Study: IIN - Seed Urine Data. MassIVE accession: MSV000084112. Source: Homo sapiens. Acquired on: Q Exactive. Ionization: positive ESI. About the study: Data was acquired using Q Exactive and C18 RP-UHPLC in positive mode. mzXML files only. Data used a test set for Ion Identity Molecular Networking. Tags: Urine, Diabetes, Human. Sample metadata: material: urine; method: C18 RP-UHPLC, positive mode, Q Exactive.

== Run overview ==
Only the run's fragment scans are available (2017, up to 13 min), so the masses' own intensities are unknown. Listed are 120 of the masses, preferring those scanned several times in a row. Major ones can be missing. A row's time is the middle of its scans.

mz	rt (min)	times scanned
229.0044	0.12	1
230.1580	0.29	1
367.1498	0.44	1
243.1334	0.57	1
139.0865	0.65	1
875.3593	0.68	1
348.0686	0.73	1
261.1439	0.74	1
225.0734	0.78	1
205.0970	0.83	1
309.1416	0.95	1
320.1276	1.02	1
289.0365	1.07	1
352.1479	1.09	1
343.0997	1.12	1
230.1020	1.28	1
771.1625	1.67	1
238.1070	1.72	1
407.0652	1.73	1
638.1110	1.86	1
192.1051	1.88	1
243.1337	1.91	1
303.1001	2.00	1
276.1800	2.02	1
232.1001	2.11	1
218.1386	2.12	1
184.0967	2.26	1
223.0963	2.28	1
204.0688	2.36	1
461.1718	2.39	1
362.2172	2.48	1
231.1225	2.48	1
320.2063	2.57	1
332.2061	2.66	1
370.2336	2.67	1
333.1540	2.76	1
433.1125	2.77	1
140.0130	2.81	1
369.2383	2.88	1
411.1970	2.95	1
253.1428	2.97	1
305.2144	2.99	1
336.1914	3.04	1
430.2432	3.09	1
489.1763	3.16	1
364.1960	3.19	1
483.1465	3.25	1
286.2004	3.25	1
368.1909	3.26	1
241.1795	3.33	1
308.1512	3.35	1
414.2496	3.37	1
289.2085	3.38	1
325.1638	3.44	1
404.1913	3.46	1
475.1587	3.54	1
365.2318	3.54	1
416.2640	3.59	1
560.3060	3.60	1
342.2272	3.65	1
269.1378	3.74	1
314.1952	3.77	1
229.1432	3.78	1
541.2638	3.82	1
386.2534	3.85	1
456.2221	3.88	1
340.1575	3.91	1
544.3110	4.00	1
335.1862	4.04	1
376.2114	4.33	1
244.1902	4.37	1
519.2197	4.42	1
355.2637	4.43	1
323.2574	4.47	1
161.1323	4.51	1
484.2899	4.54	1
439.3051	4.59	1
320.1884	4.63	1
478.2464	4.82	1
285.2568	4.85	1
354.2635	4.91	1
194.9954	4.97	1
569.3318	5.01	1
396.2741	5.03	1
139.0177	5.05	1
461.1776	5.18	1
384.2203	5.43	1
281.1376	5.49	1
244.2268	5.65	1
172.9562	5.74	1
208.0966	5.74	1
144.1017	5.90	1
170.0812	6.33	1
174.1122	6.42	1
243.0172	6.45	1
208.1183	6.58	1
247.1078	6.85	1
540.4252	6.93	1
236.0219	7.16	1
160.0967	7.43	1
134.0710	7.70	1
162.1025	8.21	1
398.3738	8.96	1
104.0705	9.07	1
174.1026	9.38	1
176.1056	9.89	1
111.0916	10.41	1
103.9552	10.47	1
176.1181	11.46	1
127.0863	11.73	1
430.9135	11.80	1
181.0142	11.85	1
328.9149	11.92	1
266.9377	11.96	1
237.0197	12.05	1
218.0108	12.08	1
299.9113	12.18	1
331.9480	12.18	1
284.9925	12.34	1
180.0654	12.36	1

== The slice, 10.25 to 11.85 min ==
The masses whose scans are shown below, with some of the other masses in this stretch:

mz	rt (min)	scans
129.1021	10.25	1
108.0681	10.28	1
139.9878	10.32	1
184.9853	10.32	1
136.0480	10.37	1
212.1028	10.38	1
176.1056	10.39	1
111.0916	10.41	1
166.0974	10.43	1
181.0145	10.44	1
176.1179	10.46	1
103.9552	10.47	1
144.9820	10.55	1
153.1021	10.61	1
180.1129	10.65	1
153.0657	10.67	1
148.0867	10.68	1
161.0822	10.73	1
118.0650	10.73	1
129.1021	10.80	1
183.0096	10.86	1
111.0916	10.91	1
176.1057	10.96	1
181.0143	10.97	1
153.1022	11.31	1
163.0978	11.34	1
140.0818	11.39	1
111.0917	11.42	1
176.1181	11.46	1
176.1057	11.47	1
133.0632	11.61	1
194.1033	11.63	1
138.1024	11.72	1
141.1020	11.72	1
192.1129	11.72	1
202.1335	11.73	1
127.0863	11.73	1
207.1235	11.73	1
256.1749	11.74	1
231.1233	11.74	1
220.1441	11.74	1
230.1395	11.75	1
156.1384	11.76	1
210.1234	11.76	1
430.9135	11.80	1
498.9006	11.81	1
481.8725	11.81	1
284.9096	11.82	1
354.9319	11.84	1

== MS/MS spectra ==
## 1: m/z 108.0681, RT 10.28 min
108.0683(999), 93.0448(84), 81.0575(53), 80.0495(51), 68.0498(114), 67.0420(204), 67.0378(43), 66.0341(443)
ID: Precursor loses HCN to 81.0575. Fragments with one fitting formula: 93.0448 C5H5N2+, 80.0495 C5H6N+, 68.0498 C4H6N+, 66.0341 C4H4N+.

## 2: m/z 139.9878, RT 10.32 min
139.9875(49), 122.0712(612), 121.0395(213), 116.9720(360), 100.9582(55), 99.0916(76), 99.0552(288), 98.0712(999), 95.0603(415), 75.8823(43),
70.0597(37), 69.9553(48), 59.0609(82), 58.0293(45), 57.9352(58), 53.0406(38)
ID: Unknown.

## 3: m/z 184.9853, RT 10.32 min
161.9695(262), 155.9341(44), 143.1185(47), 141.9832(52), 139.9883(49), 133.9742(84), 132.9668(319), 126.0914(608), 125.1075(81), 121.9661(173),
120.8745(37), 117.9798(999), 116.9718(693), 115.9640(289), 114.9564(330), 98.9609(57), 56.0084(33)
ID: Likely inorganic or metal-containing ion.

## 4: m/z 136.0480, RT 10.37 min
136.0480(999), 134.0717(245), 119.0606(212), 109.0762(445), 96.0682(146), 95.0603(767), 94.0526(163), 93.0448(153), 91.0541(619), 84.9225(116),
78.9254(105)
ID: The ion is C4H7N3NaO+. Another ion of the same compound would help confirm this.

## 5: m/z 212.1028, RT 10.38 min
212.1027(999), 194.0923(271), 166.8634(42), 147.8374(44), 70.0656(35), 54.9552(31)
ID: Ion C9H14N3O3+, likely [M+H]+ of C9H13N3O3; structure open.
Fragment ions:
212.1027 = precursor
194.0923 = C9H12N3O2+
70.0656 = C4H8N+

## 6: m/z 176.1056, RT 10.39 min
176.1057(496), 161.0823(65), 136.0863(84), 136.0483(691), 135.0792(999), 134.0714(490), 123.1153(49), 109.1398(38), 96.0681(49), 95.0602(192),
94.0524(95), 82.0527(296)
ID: Fragments with one fitting formula: 136.0863 C7H10N3+, 134.0714 C7H8N3+.

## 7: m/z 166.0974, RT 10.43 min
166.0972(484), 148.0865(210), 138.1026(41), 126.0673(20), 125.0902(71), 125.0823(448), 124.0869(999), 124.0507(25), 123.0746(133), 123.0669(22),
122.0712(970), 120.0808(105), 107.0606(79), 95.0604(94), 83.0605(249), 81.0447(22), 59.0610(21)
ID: Ion C8H12N3O+, likely [M+H]+ of C8H11N3O; structure open.
Ranked candidates for C8H11N3O [M+H]+:
0.05 N-[(2-methylpyrimidin-4-yl)methyl]acetamide, CC(=O)NCc1ccnc(C)n1
0.05 CC(=O)Cc1cnc(C)nc1N (in silico)
0.03 Cc1ncc(CCC=O)c(N)n1 (in silico)
0.87 something else
Fragment ions:
166.0972 = precursor
148.0865 = C8H10N3+
138.1026 = C7H12N3+
124.0869 = C6H10N3+
122.0712 = C6H8N3+
107.0606 = C6H7N2+
95.0604 = C5H7N2+
83.0605 = C4H7N2+

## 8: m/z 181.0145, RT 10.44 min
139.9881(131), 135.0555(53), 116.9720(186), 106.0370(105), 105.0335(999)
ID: Likely inorganic or metal-containing ion.

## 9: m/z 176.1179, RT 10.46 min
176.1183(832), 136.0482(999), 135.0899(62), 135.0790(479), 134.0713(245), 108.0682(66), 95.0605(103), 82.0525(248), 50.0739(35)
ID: Ion formula probably C10H14N3+.
Fragment ions:
176.1183 = precursor
135.0790 = C7H9N3+•
134.0713 = C7H8N3+
95.0605 = C5H7N2+

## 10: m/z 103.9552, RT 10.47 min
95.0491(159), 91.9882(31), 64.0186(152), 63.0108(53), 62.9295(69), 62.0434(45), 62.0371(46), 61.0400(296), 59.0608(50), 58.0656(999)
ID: Unknown.

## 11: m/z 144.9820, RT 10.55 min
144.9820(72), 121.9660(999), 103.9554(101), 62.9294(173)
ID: Likely inorganic or metal-containing ion.

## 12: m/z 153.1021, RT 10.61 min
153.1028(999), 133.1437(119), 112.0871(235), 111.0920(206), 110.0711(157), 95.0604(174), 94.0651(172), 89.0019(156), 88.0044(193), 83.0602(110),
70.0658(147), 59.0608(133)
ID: Ion C8H13N2O+, likely [M+H]+ of C8H12N2O; structure open. A better scan would help confirm this.
Ranked candidates for C8H12N2O [M+H]+:
0.09 4-[(E)-but-2-en-2-yl]-6-methyl-2H-1,3,5-oxadiazine, CC=C(C)C1=NCOC(C)=N1
0.03 1-(5-propyl-1H-imidazol-4-yl)ethanone, CCCc1[nH]cnc1C(C)=O
0.88 something else
Fragment ions:
153.1028 = precursor
111.0920 = C6H11N2+
95.0604 = C5H7N2+
94.0651 = C6H8N+
83.0602 = C4H7N2+
70.0658 = C4H8N+
59.0608 = C2H7N2+

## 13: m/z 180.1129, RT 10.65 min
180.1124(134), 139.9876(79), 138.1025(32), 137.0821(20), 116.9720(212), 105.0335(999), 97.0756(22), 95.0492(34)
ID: Ion C9H14N3O+, likely [M+H]+ of C9H13N3O; structure open.
Fragment ions:
180.1124 = precursor
105.0335 = C7H5O+

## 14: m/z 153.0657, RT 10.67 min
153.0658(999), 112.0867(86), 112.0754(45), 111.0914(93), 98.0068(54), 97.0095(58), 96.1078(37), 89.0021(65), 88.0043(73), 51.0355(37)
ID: The ion is C7H9N2O2+. A better scan would help confirm this.

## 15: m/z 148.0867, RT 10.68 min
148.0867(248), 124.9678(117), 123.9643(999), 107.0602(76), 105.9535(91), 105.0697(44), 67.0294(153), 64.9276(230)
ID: Ion formula probably C8H10N3+. Much of the strong signal is not assigned to this ion.

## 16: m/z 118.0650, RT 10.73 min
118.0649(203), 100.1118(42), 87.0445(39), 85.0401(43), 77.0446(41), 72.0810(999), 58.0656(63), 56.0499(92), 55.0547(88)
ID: The ion is C8H8N+. A better scan would help confirm this. Much of the strong signal is not assigned to this ion.

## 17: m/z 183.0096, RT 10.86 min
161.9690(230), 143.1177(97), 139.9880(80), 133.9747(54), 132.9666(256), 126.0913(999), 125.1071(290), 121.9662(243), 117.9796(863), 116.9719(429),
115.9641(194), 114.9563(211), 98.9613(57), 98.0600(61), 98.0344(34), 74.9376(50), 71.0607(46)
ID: Likely inorganic or metal-containing ion.

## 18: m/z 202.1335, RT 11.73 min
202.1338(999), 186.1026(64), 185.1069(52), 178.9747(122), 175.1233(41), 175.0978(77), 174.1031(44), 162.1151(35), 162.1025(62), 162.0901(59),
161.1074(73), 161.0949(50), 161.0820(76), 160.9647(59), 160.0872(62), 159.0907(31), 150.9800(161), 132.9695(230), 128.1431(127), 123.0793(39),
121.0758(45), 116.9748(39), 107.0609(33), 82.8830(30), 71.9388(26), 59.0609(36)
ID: Ion formula probably C12H16N3+.

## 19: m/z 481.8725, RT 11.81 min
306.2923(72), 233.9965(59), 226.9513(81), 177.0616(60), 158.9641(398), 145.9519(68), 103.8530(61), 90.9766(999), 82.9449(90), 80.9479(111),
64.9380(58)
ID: Likely inorganic or metal-containing ion.

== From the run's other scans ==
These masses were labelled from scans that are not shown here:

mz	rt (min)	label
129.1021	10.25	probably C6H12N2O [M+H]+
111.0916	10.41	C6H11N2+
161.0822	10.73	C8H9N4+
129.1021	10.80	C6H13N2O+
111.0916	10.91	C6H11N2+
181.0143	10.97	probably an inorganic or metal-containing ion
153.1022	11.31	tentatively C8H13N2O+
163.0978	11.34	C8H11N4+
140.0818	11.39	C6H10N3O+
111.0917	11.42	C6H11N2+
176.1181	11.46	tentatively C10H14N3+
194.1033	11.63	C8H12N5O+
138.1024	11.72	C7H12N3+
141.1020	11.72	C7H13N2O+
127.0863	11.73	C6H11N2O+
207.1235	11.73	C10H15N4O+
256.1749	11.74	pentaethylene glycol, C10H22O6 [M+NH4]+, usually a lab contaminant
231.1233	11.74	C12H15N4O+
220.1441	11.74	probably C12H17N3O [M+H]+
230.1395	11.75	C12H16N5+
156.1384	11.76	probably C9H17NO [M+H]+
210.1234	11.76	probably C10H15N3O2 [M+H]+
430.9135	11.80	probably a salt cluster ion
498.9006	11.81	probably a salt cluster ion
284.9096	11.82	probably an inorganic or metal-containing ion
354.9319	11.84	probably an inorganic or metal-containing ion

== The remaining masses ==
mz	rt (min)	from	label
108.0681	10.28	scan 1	unlabelled
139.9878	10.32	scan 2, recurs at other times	unlabelled (perhaps background, or a peak's tail)
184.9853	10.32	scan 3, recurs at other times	probably an inorganic or metal-containing ion (perhaps background, or a peak's tail)
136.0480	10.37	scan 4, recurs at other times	probably C4H7N3NaO+ (perhaps background, or a peak's tail)
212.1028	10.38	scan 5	probably C9H13N3O3 [M+H]+
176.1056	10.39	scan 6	unlabelled
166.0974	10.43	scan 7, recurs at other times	probably C8H11N3O [M+H]+ (perhaps background, or a peak's tail)
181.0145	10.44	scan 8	probably an inorganic or metal-containing ion
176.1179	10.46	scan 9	tentatively C10H14N3+
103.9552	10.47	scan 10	unlabelled
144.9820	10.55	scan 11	probably an inorganic or metal-containing ion
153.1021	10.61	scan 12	probably C8H12N2O [M+H]+
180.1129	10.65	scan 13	probably C9H13N3O [M+H]+
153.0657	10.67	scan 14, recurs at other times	probably C7H9N2O2+ (perhaps background, or a peak's tail)
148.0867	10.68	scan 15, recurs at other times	tentatively C8H10N3+ (the spectrum may be mixed) (perhaps background, or a peak's tail)
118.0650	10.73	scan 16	probably C8H8N+ (the spectrum may be mixed)
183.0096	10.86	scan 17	probably an inorganic or metal-containing ion
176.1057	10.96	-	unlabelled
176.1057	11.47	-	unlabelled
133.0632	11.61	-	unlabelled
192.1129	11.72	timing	probably [M+H-H2O]+ of the molecule that gives 210.1234 (C10H15N3O2)
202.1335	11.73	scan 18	tentatively C12H16N3+
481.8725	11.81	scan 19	probably an inorganic or metal-containing ion

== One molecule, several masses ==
- At 11.76 min, 2 masses probably come from one molecule, C10H15N3O2: 210.1234 [M+H]+ and 192.1129 [M+H-H2O]+.